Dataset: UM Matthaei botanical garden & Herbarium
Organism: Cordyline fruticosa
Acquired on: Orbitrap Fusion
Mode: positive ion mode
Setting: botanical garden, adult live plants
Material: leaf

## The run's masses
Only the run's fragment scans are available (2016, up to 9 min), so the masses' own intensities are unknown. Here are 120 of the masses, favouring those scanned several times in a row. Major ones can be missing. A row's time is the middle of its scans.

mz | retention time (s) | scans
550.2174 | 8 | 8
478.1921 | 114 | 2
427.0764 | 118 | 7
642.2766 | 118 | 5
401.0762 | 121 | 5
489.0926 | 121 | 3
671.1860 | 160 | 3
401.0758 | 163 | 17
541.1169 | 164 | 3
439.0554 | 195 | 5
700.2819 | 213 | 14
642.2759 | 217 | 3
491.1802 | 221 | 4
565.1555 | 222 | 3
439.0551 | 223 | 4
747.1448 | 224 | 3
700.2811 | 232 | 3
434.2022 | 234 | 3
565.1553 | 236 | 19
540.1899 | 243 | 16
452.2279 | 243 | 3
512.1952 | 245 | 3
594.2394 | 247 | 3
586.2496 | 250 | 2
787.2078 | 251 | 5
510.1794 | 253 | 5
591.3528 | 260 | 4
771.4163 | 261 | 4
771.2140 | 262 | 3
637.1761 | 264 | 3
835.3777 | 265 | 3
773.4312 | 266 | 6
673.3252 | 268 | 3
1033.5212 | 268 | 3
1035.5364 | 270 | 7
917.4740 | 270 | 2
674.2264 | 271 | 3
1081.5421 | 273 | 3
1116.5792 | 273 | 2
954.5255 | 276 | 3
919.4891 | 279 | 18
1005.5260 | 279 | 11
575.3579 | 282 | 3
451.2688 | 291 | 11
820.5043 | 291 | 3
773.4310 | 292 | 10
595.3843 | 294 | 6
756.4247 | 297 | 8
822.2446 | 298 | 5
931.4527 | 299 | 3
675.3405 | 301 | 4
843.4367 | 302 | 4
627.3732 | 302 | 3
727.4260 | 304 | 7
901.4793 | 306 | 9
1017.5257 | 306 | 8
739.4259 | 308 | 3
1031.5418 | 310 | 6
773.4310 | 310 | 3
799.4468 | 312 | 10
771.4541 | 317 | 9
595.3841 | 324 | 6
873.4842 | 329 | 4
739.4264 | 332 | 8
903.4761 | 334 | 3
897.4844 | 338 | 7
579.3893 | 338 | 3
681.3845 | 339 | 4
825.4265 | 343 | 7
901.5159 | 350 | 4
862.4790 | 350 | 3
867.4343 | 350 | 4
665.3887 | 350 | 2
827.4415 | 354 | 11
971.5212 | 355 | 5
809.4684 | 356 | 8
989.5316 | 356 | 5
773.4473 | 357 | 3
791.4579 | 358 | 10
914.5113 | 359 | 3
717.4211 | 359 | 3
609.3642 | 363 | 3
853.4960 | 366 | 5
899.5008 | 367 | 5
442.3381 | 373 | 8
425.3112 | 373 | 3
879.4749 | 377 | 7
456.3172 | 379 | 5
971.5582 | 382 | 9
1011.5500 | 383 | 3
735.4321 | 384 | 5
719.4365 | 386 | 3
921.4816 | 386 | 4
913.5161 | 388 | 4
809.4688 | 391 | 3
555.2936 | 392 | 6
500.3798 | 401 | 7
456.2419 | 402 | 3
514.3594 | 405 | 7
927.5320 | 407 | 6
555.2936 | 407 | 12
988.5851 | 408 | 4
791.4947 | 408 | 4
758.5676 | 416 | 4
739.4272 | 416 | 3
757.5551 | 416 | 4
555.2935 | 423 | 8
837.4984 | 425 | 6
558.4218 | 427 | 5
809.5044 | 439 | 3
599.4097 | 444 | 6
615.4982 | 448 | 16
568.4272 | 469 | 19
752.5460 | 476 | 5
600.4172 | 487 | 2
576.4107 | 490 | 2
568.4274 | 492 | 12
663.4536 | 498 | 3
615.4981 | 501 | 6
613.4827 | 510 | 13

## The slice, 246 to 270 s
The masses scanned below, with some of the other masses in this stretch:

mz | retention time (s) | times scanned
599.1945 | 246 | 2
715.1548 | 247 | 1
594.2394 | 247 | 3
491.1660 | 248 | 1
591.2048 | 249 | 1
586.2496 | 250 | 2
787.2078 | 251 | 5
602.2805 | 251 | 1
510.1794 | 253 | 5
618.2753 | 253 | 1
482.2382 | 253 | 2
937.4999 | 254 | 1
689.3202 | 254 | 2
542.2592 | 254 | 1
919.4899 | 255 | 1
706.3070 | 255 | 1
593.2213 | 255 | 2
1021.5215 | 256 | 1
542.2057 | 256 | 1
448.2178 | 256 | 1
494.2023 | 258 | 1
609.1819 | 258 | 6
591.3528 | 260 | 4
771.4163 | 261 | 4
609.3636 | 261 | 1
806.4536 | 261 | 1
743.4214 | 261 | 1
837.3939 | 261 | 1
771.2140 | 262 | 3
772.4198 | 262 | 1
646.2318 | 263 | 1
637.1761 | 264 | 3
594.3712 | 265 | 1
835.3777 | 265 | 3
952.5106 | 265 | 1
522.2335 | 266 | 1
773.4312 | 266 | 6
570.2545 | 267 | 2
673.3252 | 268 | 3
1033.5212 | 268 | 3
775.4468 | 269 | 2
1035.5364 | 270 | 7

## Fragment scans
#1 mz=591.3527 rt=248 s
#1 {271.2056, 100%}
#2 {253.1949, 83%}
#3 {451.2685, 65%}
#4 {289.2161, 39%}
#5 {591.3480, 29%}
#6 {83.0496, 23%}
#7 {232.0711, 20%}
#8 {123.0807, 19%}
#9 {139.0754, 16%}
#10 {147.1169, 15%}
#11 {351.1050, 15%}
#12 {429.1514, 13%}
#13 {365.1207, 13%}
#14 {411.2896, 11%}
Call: Likely formula C33H50O9 ([M+H]+, ion C33H51O9+).
Annotated peaks: 591.3480 = precursor; 451.2685 = C25H39O7+; 411.2896 = C27H39O3+; 289.2161 = C19H29O2+; 271.2056 = C19H27O+; 253.1949 = C19H25+; 147.1169 = C11H15+; 139.0754 = C8H11O2+; 123.0807 = C8H11O+; 83.0496 = C5H7O+

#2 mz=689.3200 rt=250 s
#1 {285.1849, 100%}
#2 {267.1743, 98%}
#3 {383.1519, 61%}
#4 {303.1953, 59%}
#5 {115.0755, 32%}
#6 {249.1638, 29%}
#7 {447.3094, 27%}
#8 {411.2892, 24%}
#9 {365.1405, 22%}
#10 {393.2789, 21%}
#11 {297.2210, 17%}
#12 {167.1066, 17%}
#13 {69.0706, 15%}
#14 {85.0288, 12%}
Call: Likely formula C33H52O13S ([M+H]+, ion C33H53O13S+). Class: Steroids and steroid derivatives.
Annotated peaks: 411.2892 = C27H39O3+; 393.2789 = C27H37O2+; 383.1519 = C19H27O6S+; 303.1953 = C19H27O3+; 297.2210 = C21H29O+; 285.1849 = C19H25O2+; 267.1743 = C19H23O+; 249.1638 = C19H21+; 167.1066 = C10H15O2+; 115.0755 = C6H11O2+; 85.0288 = C4H5O2+; 69.0706 = C5H9+

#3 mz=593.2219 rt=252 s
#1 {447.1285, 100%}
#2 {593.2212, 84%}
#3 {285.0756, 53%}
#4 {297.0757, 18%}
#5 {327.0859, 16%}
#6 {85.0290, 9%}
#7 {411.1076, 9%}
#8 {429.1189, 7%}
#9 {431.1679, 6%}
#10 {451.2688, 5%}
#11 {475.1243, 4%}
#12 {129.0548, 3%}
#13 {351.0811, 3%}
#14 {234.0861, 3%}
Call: [M+Na]+ of C27H38O13; a weak lead is COc1cc(C(O)C(CO)Oc2c(OC)cc(CCCO)cc2OC)ccc1OC1OC(CO)C(O)C(O)C1O or something close to it. A better scan would help confirm this.
Ranked candidates for C27H38O13 [M+Na]+: 0.33 COc1cc(C(O)C(CO)Oc2c(OC)cc(CCCO)cc2OC)ccc1OC1OC(CO)C(O)C(O)C1O; 0.67 other
Annotated peaks: 593.2212 = precursor; 447.1285 = C20H24NaO10+; 431.1679 = C21H28NaO8+; 327.0859 = C16H16NaO6+; 297.0757 = C17H13O5+; 285.0756 = C16H13O5+; 85.0290 = C4H5O2+

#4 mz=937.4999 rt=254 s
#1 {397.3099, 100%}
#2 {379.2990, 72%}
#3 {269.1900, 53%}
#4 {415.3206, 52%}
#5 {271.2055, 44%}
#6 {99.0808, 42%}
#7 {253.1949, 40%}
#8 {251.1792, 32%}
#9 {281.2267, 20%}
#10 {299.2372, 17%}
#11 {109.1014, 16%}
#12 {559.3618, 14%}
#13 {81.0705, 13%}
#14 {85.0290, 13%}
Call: [M+H]+ of C45H76O20; a weak lead is Macrostemonoside J, CC(CCC1(O)OC2CC3C4CCC5CC(OC6OC(CO)C(O)C(O)C6OC6OC(CO)C(O)C(O)C6O)C(O)CC5(C)C4CCC3(C)C2C1C)COC1OC(CO)C(O)C(O)C1O or something close to it. Class: Steroids and steroid derivatives.
Ranked candidates for C45H76O20 [M+H]+: 0.10 Macrostemonoside J, CC(CCC1(O)OC2CC3C4CCC5CC(OC6OC(CO)C(O)C(O)C6OC6OC(CO)C(O)C(O)C6O)C(O)CC5(C)C4CCC3(C)C2C1C)COC1OC(CO)C(O)C(O)C1O; 0.07 CC(CCC1(O)OC2CC3C4CCC5CC(OC6OC(C(O)CO)C(O)C6OC6OC(CO)C(O)C(O)C6O)C(O)CC5(C)C4CCC3(C)C2C1C)COC1OC(C(O)CO)C(O)C1O; 0.03 CC(CCC1(O)OC2CC3C4CCC5CC(OC6OC(CO)C(O)C(O)C6OC6OC(CO)C(O)C(O)C6O)CCC5(C)C4CC(O)C3(C)C2C1C)COC1OC(CO)C(O)C(O)C1O; 0.80 other
Annotated peaks: 559.3618 = C33H51O7+; 415.3206 = C27H43O3+; 397.3099 = C27H41O2+; 379.2990 = C27H39O+; 299.2372 = C21H31O+; 281.2267 = C21H29+; 271.2055 = C19H27O+; 269.1900 = C19H25O+; 253.1949 = C19H25+; 251.1792 = C19H23+; 109.1014 = C8H13+; 99.0808 = C6H11O+; 85.0290 = C4H5O2+; 81.0705 = C6H9+

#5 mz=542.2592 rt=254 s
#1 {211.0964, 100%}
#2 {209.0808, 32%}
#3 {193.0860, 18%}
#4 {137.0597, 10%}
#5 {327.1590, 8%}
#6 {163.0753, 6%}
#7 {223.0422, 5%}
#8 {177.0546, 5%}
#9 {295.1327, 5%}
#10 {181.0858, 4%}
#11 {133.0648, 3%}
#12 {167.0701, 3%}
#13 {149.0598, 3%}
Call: Likely formula C26H36O11 ([M+NH4]+, ion C26H40NO11+).
Annotated peaks: 295.1327 = C19H19O3+; 211.0964 = C11H15O4+; 209.0808 = C11H13O4+; 193.0860 = C11H13O3+; 181.0858 = C10H13O3+; 177.0546 = C10H9O3+; 163.0753 = C10H11O2+; 137.0597 = C8H9O2+

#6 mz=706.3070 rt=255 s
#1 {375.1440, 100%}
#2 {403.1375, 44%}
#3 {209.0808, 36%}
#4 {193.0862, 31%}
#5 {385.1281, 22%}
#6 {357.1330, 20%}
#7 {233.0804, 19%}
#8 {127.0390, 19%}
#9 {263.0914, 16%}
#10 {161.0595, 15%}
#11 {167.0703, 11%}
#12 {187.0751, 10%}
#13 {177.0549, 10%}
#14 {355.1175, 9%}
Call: Likely formula C35H44O14 ([M+NH4]+, ion C35H48NO14+).
Annotated peaks: 403.1375 = C21H23O8+; 385.1281 = C21H21O7+; 375.1440 = C20H23O7+; 357.1330 = C20H21O6+; 355.1175 = C20H19O6+; 263.0914 = C14H15O5+; 233.0804 = C13H13O4+; 209.0808 = C11H13O4+; 193.0862 = C11H13O3+; 187.0751 = C12H11O2+; 177.0549 = C10H9O3+; 167.0703 = C9H11O3+; 161.0595 = C10H9O2+

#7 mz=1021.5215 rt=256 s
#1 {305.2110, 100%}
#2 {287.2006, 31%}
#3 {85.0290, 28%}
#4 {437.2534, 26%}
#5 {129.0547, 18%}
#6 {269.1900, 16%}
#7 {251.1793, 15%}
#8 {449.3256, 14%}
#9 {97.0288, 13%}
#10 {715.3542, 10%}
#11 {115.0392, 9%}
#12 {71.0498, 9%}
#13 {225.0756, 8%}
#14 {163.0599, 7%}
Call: Tentative composition C49H81O22+. Class: Steroids and steroid derivatives.
Annotated peaks: 715.3542 = C35H55O15+; 449.3256 = C27H45O5+; 437.2534 = C24H37O7+; 305.2110 = C19H29O3+; 287.2006 = C19H27O2+; 269.1900 = C19H25O+; 251.1793 = C19H23+; 225.0756 = C11H13O5+; 163.0599 = C6H11O5+; 129.0547 = C6H9O3+; 115.0392 = C5H7O3+; 97.0288 = C5H5O2+; 85.0290 = C4H5O2+; 71.0498 = C4H7O+

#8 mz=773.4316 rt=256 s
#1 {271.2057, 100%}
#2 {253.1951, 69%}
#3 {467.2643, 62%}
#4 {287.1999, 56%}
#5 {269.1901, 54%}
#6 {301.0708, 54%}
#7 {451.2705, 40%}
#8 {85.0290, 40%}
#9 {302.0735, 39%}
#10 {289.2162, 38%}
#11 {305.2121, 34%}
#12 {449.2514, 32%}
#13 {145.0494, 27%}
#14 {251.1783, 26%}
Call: Tentative composition C39H65O15+. Class: Steroids and steroid derivatives.
Ranked candidates for C39H64O15 [M+H]+: 0.09 CC1COC2(CC1OC1OC(COC3OC(CO)C(O)C(O)C3O)C(O)C(O)C1O)OC1CC3C4CCC5CC(O)CC(O)C5(C)C4CCC3(C)C1C2C; 0.06 CC(CCC1(O)OC2CC3C4CC(=O)C5CC(OC6OC(CO)C(O)C(O)C6O)CCC5(C)C4CCC3(C)C2C1C)COC1OC(CO)C(O)C(O)C1O; 0.05 CC(CCC1(O)OC2CC3C4CC=C5CC(OC6OC(CO)C(O)C(O)C6O)CC(O)C5(C)C4CCC3(C)C2C1C)COC1OC(CO)C(O)C(O)C1O; 0.80 other
Annotated peaks: 467.2643 = C25H39O8+; 451.2705 = C25H39O7+; 305.2121 = C19H29O3+; 301.0708 = C16H13O6+; 289.2162 = C19H29O2+; 287.1999 = C19H27O2+; 271.2057 = C19H27O+; 269.1901 = C19H25O+; 253.1951 = C19H25+; 145.0494 = C6H9O4+; 85.0290 = C4H5O2+

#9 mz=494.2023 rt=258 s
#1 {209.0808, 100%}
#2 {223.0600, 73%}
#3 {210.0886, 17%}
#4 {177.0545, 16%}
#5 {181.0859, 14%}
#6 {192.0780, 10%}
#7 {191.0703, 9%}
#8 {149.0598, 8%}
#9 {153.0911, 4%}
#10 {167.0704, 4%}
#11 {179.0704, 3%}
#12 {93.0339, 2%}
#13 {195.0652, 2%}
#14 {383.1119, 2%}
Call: Likely formula C24H28O10 ([M+NH4]+, ion C24H32NO10+).
Ranked candidates for C24H28O10 [M+NH4]+: 0.08 COc1cc(C(=O)C(COC(C)=O)Oc2c(OC)cc(C)cc2OC)cc(OC)c1OC(C)=O; 0.04 COc1cc(C(OC(C)=O)C(C)Oc2c(OC)cc(C=CC(=O)O)cc2OC)cc(OC)c1O (in silico); 0.88 other
Annotated peaks: 223.0600 = C11H11O5+; 210.0886 = C11H14O4+•; 209.0808 = C11H13O4+; 191.0703 = C11H11O3+; 181.0859 = C10H13O3+; 177.0545 = C10H9O3+; 153.0911 = C9H13O2+; 149.0598 = C9H9O2+

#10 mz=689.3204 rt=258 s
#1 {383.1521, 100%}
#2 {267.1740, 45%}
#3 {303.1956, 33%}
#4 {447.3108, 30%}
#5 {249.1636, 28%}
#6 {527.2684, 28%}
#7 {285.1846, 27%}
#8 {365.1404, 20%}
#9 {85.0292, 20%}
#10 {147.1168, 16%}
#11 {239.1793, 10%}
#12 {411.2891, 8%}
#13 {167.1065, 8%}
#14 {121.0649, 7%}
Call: Likely formula C33H52O13S ([M+H]+, ion C33H53O13S+). Class: Steroids and steroid derivatives.
Annotated peaks: 527.2684 = C27H43O8S+; 411.2891 = C27H39O3+; 383.1521 = C19H27O6S+; 303.1956 = C19H27O3+; 285.1846 = C19H25O2+; 267.1740 = C19H23O+; 249.1636 = C19H21+; 239.1793 = C18H23+; 167.1065 = C10H15O2+; 147.1168 = C11H15+; 121.0649 = C8H9O+; 85.0292 = C4H5O2+

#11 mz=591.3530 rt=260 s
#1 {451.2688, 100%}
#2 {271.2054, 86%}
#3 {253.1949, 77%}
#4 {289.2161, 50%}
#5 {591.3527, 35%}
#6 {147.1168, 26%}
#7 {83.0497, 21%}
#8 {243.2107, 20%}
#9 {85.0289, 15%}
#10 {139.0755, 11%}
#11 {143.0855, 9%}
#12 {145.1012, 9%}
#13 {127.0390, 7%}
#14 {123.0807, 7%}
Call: Likely formula C33H50O9 ([M+H]+, ion C33H51O9+). Class: Steroids and steroid derivatives.
Annotated peaks: 591.3527 = precursor; 451.2688 = C25H39O7+; 289.2161 = C19H29O2+; 271.2054 = C19H27O+; 253.1949 = C19H25+; 243.2107 = C18H27+; 147.1168 = C11H15+; 145.1012 = C11H13+; 143.0855 = C11H11+; 139.0755 = C8H11O2+; 123.0807 = C8H11O+; 85.0289 = C4H5O2+; 83.0497 = C5H7O+

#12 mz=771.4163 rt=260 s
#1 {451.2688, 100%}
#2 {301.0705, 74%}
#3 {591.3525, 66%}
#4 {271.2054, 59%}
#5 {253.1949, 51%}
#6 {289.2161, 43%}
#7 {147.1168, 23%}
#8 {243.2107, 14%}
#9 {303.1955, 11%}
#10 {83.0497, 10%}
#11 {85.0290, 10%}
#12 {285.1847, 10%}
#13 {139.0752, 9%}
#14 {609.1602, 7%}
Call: Likely formula C39H62O15 ([M+H]+, ion C39H63O15+). Class: Steroids and steroid derivatives.
Annotated peaks: 591.3525 = C33H51O9+; 451.2688 = C25H39O7+; 303.1955 = C19H27O3+; 301.0705 = C16H13O6+; 289.2161 = C19H29O2+; 285.1847 = C19H25O2+; 271.2054 = C19H27O+; 253.1949 = C19H25+; 243.2107 = C18H27+; 147.1168 = C11H15+; 139.0752 = C8H11O2+; 85.0290 = C4H5O2+; 83.0497 = C5H7O+

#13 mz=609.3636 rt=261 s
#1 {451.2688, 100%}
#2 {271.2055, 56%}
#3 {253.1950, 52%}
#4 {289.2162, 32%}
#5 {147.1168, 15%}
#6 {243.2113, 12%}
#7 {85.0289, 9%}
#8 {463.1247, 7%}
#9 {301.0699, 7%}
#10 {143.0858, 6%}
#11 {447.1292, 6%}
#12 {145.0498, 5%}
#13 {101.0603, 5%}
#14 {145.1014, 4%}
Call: Likely formula C33H52O10 ([M+H]+, ion C33H53O10+). Class: Steroids and steroid derivatives.
Annotated peaks: 451.2688 = C25H39O7+; 301.0699 = C16H13O6+; 289.2162 = C19H29O2+; 271.2055 = C19H27O+; 253.1950 = C19H25+; 243.2113 = C18H27+; 147.1168 = C11H15+; 145.1014 = C11H13+; 145.0498 = C6H9O4+; 143.0858 = C11H11+; 101.0603 = C5H9O2+; 85.0289 = C4H5O2+

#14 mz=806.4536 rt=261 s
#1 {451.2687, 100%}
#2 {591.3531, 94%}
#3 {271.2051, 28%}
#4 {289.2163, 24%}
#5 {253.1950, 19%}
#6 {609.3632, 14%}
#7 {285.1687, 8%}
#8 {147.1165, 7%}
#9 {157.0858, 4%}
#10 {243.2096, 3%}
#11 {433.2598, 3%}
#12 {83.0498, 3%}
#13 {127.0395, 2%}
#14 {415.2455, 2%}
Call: Likely formula C39H64O16 ([M+NH4]+, ion C39H68NO16+). Class: Steroids and steroid derivatives.
Annotated peaks: 609.3632 = C33H53O10+; 451.2687 = C25H39O7+; 289.2163 = C19H29O2+; 285.1687 = C15H25O5+; 271.2051 = C19H27O+; 253.1950 = C19H25+; 147.1165 = C11H15+

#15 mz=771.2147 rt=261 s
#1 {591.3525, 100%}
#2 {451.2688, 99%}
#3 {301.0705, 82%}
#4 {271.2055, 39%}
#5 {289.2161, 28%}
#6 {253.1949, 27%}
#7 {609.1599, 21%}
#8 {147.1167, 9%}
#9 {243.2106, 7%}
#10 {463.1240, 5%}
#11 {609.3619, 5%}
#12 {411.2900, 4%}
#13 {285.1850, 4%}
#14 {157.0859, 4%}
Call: Likely formula C37H39O18 ([M]+, ion C37H39O18+). Some main peaks are unassigned, so the spectrum may be mixed.

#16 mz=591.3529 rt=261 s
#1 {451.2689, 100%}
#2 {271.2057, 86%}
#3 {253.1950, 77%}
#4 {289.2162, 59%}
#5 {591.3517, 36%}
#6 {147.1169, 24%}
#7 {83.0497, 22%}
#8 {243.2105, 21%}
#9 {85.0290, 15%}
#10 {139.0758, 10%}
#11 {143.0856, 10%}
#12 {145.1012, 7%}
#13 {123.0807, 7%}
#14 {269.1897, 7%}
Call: Likely formula C33H50O9 ([M+H]+, ion C33H51O9+). Class: Steroids and steroid derivatives.
Annotated peaks: 591.3517 = precursor; 451.2689 = C25H39O7+; 289.2162 = C19H29O2+; 271.2057 = C19H27O+; 269.1897 = C19H25O+; 253.1950 = C19H25+; 243.2105 = C18H27+; 147.1169 = C11H15+; 145.1012 = C11H13+; 143.0856 = C11H11+; 139.0758 = C8H11O2+; 123.0807 = C8H11O+; 85.0290 = C4H5O2+; 83.0497 = C5H7O+

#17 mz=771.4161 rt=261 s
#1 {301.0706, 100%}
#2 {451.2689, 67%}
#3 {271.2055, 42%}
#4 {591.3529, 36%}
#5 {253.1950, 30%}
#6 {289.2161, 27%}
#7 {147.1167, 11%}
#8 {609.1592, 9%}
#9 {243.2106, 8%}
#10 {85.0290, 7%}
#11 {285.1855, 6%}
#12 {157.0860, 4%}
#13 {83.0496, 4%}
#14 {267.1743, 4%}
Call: Appears at about the same time as scan 14, and the two masses fit one molecule, C39H64O16, as [M+NH4]+ there and [M+H-H2O]+ here. The ion is then C39H63O15+.
Annotated peaks: 591.3529 = C33H51O9+; 451.2689 = C25H39O7+; 301.0706 = C16H13O6+; 289.2161 = C19H29O2+; 285.1855 = C19H25O2+; 271.2055 = C19H27O+; 253.1950 = C19H25+; 243.2106 = C18H27+; 157.0860 = C8H13O3+; 147.1167 = C11H15+; 85.0290 = C4H5O2+

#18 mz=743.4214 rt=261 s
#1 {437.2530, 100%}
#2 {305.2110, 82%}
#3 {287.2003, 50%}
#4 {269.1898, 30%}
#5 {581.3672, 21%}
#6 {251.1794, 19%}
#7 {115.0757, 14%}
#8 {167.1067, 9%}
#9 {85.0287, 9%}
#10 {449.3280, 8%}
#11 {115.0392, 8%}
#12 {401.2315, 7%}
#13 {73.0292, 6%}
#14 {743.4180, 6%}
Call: Tentative composition C38H63O14+. Class: Steroids and steroid derivatives.
Annotated peaks: 743.4180 = precursor; 581.3672 = C32H53O9+; 449.3280 = C27H45O5+; 437.2530 = C24H37O7+; 401.2315 = C24H33O5+; 305.2110 = C19H29O3+; 287.2003 = C19H27O2+; 269.1898 = C19H25O+; 251.1794 = C19H23+; 167.1067 = C10H15O2+; 115.0757 = C6H11O2+; 115.0392 = C5H7O3+; 85.0287 = C4H5O2+; 73.0292 = C3H5O2+

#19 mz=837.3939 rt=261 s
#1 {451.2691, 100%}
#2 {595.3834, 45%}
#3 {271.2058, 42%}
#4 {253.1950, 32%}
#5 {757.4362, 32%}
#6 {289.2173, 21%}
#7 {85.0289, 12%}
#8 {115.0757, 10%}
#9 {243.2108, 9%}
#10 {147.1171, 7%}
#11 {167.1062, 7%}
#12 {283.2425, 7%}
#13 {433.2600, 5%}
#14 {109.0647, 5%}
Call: Tentative composition C39H65O17S+.
Annotated peaks: 757.4362 = C39H65O14+ (SO3 lost); 289.2173 = C19H29O2+; 283.2425 = C21H31+; 271.2058 = C19H27O+; 253.1950 = C19H25+; 243.2108 = C18H27+; 167.1062 = C10H15O2+; 147.1171 = C11H15+; 115.0757 = C6H11O2+; 109.0647 = C7H9O+; 85.0289 = C4H5O2+

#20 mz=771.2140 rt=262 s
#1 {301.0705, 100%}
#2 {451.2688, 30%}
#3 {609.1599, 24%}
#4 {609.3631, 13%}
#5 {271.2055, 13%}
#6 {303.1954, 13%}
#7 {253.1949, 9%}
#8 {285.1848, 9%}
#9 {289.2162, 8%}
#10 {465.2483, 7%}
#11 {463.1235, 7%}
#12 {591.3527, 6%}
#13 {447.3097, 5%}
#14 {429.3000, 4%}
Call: [M]+ of C37H39O18; a weak lead is Peonidin 3-(6''-p-coumarylglucoside)-5-glucoside, COc1cc(-c2[o+]c3cc(O)cc(OC4OC(CO)C(O)C(O)C4O)c3cc2OC2OC(COC(=O)C=Cc3ccc(O)cc3)C(O)C(O)C2O)ccc1O or something close to it. Class: Flavonoids.
Annotated peaks: 609.1599 = C31H29O13+; 463.1235 = C22H23O11+; 303.1954 = C19H27O3+; 301.0705 = C16H13O6+; 289.2162 = C19H29O2+; 285.1848 = C19H25O2+; 271.2055 = C19H27O+; 253.1949 = C19H25+

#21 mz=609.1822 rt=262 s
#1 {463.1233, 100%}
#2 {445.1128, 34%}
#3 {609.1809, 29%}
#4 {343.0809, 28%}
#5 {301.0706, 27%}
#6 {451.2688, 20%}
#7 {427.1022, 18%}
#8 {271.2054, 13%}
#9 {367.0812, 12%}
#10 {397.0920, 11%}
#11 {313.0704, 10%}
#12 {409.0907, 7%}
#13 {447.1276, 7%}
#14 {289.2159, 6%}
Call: [M+H]+ of C28H32O15; a weak lead is COc1cc(-c2cc(=O)c3c(O)c(C4OC(CO)C(O)C(O)C4OC4OC(C)C(O)C(O)C4O)c(O)cc3o2)ccc1O or something close to it.
Annotated peaks: 609.1809 = precursor; 463.1233 = C22H23O11+; 447.1276 = C22H23O10+; 445.1128 = C22H21O10+; 427.1022 = C22H19O9+; 397.0920 = C21H17O8+; 367.0812 = C20H15O7+; 343.0809 = C18H15O7+; 313.0704 = C17H13O6+; 301.0706 = C16H13O6+; 271.2054 = C19H27O+

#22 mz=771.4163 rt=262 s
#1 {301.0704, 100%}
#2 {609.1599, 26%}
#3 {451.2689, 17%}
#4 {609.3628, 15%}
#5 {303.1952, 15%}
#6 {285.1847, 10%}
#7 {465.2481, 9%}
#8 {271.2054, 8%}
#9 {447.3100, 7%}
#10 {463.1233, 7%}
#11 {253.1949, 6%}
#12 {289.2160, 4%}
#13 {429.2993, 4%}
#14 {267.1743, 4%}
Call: Comes out with scan 14, and together they fit one molecule, C39H64O16, as [M+NH4]+ there and [M+H-H2O]+ here. The ion is then C39H63O15+.
Annotated peaks: 609.3628 = C33H53O10+; 465.2481 = C25H37O8+; 451.2689 = C25H39O7+; 447.3100 = C27H43O5+; 429.2993 = C27H41O4+; 303.1952 = C19H27O3+; 301.0704 = C16H13O6+; 289.2160 = C19H29O2+; 285.1847 = C19H25O2+; 271.2054 = C19H27O+; 253.1949 = C19H25+

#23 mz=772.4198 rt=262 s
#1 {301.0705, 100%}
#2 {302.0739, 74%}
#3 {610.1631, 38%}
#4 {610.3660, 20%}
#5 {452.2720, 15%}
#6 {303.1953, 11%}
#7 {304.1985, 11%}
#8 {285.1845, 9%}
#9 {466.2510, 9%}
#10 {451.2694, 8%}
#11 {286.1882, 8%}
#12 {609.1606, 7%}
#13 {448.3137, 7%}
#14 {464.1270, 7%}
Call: Tentative composition C39H63O15+. The selected precursor is its M+1 isotope peak.

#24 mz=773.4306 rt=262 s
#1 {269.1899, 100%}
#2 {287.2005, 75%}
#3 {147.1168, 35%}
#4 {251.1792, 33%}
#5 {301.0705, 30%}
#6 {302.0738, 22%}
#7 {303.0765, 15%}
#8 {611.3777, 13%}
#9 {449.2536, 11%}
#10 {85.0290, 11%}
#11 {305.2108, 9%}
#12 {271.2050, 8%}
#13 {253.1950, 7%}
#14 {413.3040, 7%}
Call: Likely formula C39H64O15 ([M+H]+, ion C39H65O15+).
Annotated peaks: 611.3777 = C33H55O10+; 449.2536 = C25H37O7+; 413.3040 = C27H41O3+; 305.2108 = C19H29O3+; 301.0705 = C16H13O6+; 287.2005 = C19H27O2+; 271.2050 = C19H27O+; 269.1899 = C19H25O+; 253.1950 = C19H25+; 251.1792 = C19H23+; 147.1168 = C11H15+; 85.0290 = C4H5O2+

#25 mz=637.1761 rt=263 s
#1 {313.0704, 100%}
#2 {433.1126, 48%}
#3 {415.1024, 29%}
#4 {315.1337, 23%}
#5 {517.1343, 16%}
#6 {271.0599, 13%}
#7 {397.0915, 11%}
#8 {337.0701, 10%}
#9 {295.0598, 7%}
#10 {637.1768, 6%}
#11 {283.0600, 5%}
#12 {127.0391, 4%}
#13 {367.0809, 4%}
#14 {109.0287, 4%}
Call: [M+H]+ of C29H32O16; a weak lead is CC(=O)OCC1OC(OC2C(c3c(O)cc(O)c4c(=O)cc(-c5ccc(O)cc5)oc34)OC(CO)C(O)C2O)C(O)C(O)C1O or something close to it.
Ranked candidates for C29H32O16 [M+H]+: 0.18 CC(=O)OCC1OC(OC2C(c3c(O)cc(O)c4c(=O)cc(-c5ccc(O)cc5)oc34)OC(CO)C(O)C2O)C(O)C(O)C1O; 0.82 other
Annotated peaks: 637.1768 = precursor; 517.1343 = C25H25O12+; 433.1126 = C21H21O10+; 415.1024 = C21H19O9+; 397.0915 = C21H17O8+; 367.0809 = C20H15O7+; 337.0701 = C19H13O6+; 313.0704 = C17H13O6+; 295.0598 = C17H11O5+; 283.0600 = C16H11O5+; 271.0599 = C15H11O5+

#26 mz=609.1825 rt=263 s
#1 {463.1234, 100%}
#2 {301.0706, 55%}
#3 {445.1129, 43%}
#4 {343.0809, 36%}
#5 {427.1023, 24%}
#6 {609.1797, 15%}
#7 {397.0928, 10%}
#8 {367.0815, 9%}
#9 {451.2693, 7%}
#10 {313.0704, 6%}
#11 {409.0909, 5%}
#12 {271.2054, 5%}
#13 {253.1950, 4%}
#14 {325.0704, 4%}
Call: [M+H]+ of C28H32O15; a weak lead is COc1cc(-c2cc(=O)c3c(O)c(C4OC(CO)C(O)C(O)C4OC4OC(C)C(O)C(O)C4O)c(O)cc3o2)ccc1O or something close to it.
Annotated peaks: 609.1797 = precursor; 463.1234 = C22H23O11+; 445.1129 = C22H21O10+; 427.1023 = C22H19O9+; 397.0928 = C21H17O8+; 367.0815 = C20H15O7+; 343.0809 = C18H15O7+; 325.0704 = C18H13O6+; 313.0704 = C17H13O6+; 301.0706 = C16H13O6+; 271.2054 = C19H27O+; 253.1950 = C19H25+

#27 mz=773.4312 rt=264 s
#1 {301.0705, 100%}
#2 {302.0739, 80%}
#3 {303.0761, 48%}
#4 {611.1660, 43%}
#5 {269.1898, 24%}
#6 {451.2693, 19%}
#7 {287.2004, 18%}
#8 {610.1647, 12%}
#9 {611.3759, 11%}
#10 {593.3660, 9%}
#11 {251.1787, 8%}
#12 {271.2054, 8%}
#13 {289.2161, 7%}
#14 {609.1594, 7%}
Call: Tentative composition C39H65O15+. Class: Steroids and steroid derivatives.
Annotated peaks: 593.3660 = C33H53O9+; 451.2693 = C25H39O7+; 301.0705 = C16H13O6+; 289.2161 = C19H29O2+; 287.2004 = C19H27O2+; 271.2054 = C19H27O+; 269.1898 = C19H25O+; 251.1787 = C19H23+

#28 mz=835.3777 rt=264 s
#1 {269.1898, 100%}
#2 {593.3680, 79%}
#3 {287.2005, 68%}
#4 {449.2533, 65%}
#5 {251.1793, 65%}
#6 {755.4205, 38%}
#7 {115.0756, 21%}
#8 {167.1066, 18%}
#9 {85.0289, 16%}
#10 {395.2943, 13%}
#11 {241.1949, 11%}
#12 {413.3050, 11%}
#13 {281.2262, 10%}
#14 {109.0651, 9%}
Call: Tentative composition C39H63O17S+.
Annotated peaks: 755.4205 = C39H63O14+ (SO3 lost); 413.3050 = C27H41O3+; 395.2943 = C27H39O2+; 287.2005 = C19H27O2+; 281.2262 = C21H29+; 269.1898 = C19H25O+; 251.1793 = C19H23+; 241.1949 = C18H25+; 167.1066 = C10H15O2+; 115.0756 = C6H11O2+; 109.0651 = C7H9O+; 85.0289 = C4H5O2+

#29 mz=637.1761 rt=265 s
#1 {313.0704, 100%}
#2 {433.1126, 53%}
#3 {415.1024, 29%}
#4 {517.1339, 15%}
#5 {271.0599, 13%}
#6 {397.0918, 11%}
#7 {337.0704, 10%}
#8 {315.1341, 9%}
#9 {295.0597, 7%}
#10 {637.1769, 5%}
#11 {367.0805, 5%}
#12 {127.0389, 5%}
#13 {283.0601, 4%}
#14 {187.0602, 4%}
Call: [M+H]+ of C29H32O16; a weak lead is CC(=O)OCC1OC(OC2C(c3c(O)cc(O)c4c(=O)cc(-c5ccc(O)cc5)oc34)OC(CO)C(O)C2O)C(O)C(O)C1O or something close to it.
Ranked candidates for C29H32O16 [M+H]+: 0.18 CC(=O)OCC1OC(OC2C(c3c(O)cc(O)c4c(=O)cc(-c5ccc(O)cc5)oc34)OC(CO)C(O)C2O)C(O)C(O)C1O; 0.82 other
Annotated peaks: 637.1769 = precursor; 517.1339 = C25H25O12+; 433.1126 = C21H21O10+; 415.1024 = C21H19O9+; 397.0918 = C21H17O8+; 367.0805 = C20H15O7+; 337.0704 = C19H13O6+; 313.0704 = C17H13O6+; 295.0597 = C17H11O5+; 283.0601 = C16H11O5+; 271.0599 = C15H11O5+; 187.0602 = C8H11O5+

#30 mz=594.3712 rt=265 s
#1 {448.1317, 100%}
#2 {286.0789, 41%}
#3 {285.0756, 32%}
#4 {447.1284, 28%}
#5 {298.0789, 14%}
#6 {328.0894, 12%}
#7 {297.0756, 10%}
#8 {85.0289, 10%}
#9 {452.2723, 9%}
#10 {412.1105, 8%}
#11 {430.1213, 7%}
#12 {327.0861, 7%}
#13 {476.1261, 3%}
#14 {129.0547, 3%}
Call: The ion is C33H53O9+. The selected precursor is its M+1 isotope peak.

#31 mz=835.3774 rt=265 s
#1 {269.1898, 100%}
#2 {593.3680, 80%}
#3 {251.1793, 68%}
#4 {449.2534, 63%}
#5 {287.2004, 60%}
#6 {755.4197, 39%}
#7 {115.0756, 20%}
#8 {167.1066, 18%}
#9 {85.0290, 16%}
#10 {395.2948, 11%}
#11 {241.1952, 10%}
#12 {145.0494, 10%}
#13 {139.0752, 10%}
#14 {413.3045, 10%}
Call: Tentative composition C39H63O17S+. Class: Steroids and steroid derivatives.
Annotated peaks: 755.4197 = C39H63O14+ (SO3 lost); 413.3045 = C27H41O3+; 395.2948 = C27H39O2+; 287.2004 = C19H27O2+; 269.1898 = C19H25O+; 251.1793 = C19H23+; 241.1952 = C18H25+; 167.1066 = C10H15O2+; 145.0494 = C6H9O4+; 139.0752 = C8H11O2+; 115.0756 = C6H11O2+; 85.0290 = C4H5O2+

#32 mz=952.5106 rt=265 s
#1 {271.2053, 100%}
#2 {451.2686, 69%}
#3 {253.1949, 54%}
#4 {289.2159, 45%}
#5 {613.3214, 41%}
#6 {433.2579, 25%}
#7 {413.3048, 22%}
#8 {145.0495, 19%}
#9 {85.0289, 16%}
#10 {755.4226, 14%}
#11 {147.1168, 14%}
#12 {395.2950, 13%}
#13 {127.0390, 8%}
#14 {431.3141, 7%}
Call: Likely formula C45H74O20 ([M+NH4]+, ion C45H78NO20+).
Ranked candidates for C45H74O20 [M+NH4]+: 0.05 C=C(CCC1(O)OC2CC3C4CCC5CC(OC6OC(CO)C(OC7OC(CO)C(O)C(O)C7O)C(O)C6O)CC(O)C5(C)C4CCC3(C)C2C1C)COC1OC(CO)C(O)C(O)C1O; 0.05 C=C(CCC1(O)OC2CC3C4CCC5CC(OC6OC(CO)C(O)C(O)C6OC6OC(CO)C(O)C(O)C6O)C(O)CC5(C)C4CCC3(C)C2C1C)COC1OC(CO)C(O)C(O)C1O; 0.04 C=C(CCC1(O)OC2CC3C4CCC5CC(OC6OC(CO)C(O)C(O)C6OC6OC(CO)C(O)C(O)C6O)CCC5(C)C4CC(O)C3(C)C2C1C)COC1OC(CO)C(O)C(O)C1O; 0.86 other
Annotated peaks: 755.4226 = C39H63O14+; 613.3214 = C31H49O12+; 451.2686 = C25H39O7+; 433.2579 = C25H37O6+; 431.3141 = C27H43O4+; 413.3048 = C27H41O3+; 395.2950 = C27H39O2+; 289.2159 = C19H29O2+; 271.2053 = C19H27O+; 253.1949 = C19H25+; 147.1168 = C11H15+; 145.0495 = C6H9O4+; 85.0289 = C4H5O2+

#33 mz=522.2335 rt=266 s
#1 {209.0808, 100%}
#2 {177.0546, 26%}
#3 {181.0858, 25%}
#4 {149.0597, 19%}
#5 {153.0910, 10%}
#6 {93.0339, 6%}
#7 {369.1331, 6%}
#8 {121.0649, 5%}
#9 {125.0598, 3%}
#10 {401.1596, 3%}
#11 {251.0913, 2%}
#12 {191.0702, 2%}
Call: Likely formula C26H32O10 ([M+NH4]+, ion C26H36NO10+).
Annotated peaks: 209.0808 = C11H13O4+; 181.0858 = C10H13O3+; 177.0546 = C10H9O3+; 153.0910 = C9H13O2+; 149.0597 = C9H9O2+; 121.0649 = C8H9O+; 93.0339 = C6H5O+

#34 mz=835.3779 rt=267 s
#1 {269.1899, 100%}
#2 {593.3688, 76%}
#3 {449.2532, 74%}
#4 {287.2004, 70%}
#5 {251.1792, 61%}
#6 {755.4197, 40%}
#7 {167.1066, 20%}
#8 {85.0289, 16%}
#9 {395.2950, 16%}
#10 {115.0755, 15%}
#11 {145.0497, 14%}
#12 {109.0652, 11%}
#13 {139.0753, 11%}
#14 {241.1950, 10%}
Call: Tentative composition C39H63O17S+. Class: Steroids and steroid derivatives.
Annotated peaks: 755.4197 = C39H63O14+ (SO3 lost); 395.2950 = C27H39O2+; 287.2004 = C19H27O2+; 269.1899 = C19H25O+; 251.1792 = C19H23+; 241.1950 = C18H25+; 167.1066 = C10H15O2+; 145.0497 = C6H9O4+; 139.0753 = C8H11O2+; 115.0755 = C6H11O2+; 109.0652 = C7H9O+; 85.0289 = C4H5O2+

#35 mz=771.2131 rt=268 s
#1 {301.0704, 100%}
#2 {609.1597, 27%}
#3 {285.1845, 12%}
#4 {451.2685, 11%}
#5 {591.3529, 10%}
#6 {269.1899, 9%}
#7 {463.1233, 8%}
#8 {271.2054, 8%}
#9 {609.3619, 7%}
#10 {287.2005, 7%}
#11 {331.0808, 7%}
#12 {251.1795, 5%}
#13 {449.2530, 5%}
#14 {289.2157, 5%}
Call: [M]+ of C37H39O18; a weak lead is Peonidin 3-(6''-p-coumarylglucoside)-5-glucoside, COc1cc(-c2[o+]c3cc(O)cc(OC4OC(CO)C(O)C(O)C4O)c3cc2OC2OC(COC(=O)C=Cc3ccc(O)cc3)C(O)C(O)C2O)ccc1O or something close to it. Class: Flavonoids.
Annotated peaks: 609.1597 = C31H29O13+; 463.1233 = C22H23O11+; 331.0808 = C17H15O7+; 301.0704 = C16H13O6+; 289.2157 = C19H29O2+; 287.2005 = C19H27O2+; 285.1845 = C19H25O2+; 271.2054 = C19H27O+; 269.1899 = C19H25O+; 251.1795 = C19H23+

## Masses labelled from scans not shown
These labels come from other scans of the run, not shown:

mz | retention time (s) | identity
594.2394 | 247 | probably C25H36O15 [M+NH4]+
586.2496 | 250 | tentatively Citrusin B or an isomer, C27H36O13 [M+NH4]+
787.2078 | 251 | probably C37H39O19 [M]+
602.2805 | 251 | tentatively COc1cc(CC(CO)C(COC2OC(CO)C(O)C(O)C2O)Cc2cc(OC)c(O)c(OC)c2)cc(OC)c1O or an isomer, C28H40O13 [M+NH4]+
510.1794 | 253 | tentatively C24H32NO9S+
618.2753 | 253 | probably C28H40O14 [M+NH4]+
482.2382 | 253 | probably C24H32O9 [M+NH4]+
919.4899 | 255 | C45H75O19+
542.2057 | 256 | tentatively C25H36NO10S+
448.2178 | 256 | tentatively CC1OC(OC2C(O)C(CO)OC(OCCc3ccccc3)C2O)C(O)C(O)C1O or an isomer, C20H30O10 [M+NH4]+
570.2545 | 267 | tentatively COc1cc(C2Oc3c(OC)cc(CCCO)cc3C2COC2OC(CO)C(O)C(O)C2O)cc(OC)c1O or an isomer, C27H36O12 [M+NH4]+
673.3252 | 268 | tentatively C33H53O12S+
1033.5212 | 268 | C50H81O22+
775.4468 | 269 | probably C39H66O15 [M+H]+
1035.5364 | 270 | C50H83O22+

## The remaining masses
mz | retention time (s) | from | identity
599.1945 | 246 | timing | probably [M+Na]+ of the molecule that gives 594.2394 (C25H36O15)
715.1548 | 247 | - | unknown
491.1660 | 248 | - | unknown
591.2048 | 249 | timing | probably [M+Na]+ of the molecule that gives 586.2496 (tentatively Citrusin B or an isomer)
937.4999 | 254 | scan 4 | tentatively Macrostemonoside J or an isomer, C45H76O20 [M+H]+
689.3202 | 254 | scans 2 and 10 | probably C33H52O13S [M+H]+
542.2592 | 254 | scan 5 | probably C26H36O11 [M+NH4]+
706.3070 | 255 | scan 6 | probably C35H44O14 [M+NH4]+
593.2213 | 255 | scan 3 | tentatively COc1cc(C(O)C(CO)Oc2c(OC)cc(CCCO)cc2OC)ccc1OC1OC(CO)C(O)C(O)C1O or an isomer, C27H38O13 [M+Na]+
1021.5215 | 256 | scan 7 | tentatively C49H81O22+
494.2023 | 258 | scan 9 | probably C24H28O10 [M+NH4]+
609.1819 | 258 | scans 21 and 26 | tentatively COc1cc(-c2cc(=O)c3c(O)c(C4OC(CO)C(O)C(O)C4OC4OC(C)C(O)C(O)C4O)c(O)cc3o2)ccc1O or an isomer, C28H32O15 [M+H]+
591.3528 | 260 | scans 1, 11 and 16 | probably C33H50O9 [M+H]+
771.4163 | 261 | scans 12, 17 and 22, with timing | probably [M+H-H2O]+ of the molecule that gives 806.4536 (C39H64O16)
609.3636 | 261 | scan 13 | probably C33H52O10 [M+H]+
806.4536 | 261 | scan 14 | probably C39H64O16 [M+NH4]+
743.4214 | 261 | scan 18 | tentatively C38H63O14+
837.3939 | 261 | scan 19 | tentatively C39H65O17S+
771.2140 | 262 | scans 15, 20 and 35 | tentatively Peonidin 3-(6''-p-coumarylglucoside)-5-glucoside or an isomer, C37H39O18 [M]+
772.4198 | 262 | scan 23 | perhaps an isotope peak of C39H63O15+
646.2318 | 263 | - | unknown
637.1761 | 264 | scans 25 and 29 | tentatively CC(=O)OCC1OC(OC2C(c3c(O)cc(O)c4c(=O)cc(-c5ccc(O)cc5)oc34)OC(CO)C(O)C2O)C(O)C(O)C1O or an isomer, C29H32O16 [M+H]+
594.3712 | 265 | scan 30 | perhaps an isotope peak of C33H53O9+
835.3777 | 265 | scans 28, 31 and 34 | tentatively C39H63O17S+
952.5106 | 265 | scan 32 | probably C45H74O20 [M+NH4]+
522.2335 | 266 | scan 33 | probably C26H32O10 [M+NH4]+
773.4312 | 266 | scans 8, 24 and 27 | probably C39H64O15 [M+H]+

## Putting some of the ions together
- At 247 s, 2 masses probably come from one molecule, C25H36O15: 594.2394 [M+NH4]+ and 599.1945 [M+Na]+.
- At 250 s, 2 masses probably come from one molecule, tentatively Citrusin B or an isomer (C27H36O13): 586.2496 [M+NH4]+ and 591.2048 [M+Na]+.
- At 261 s, 2 masses probably come from one molecule, C39H64O16: 806.4536 [M+NH4]+ and 771.4163 [M+H-H2O]+.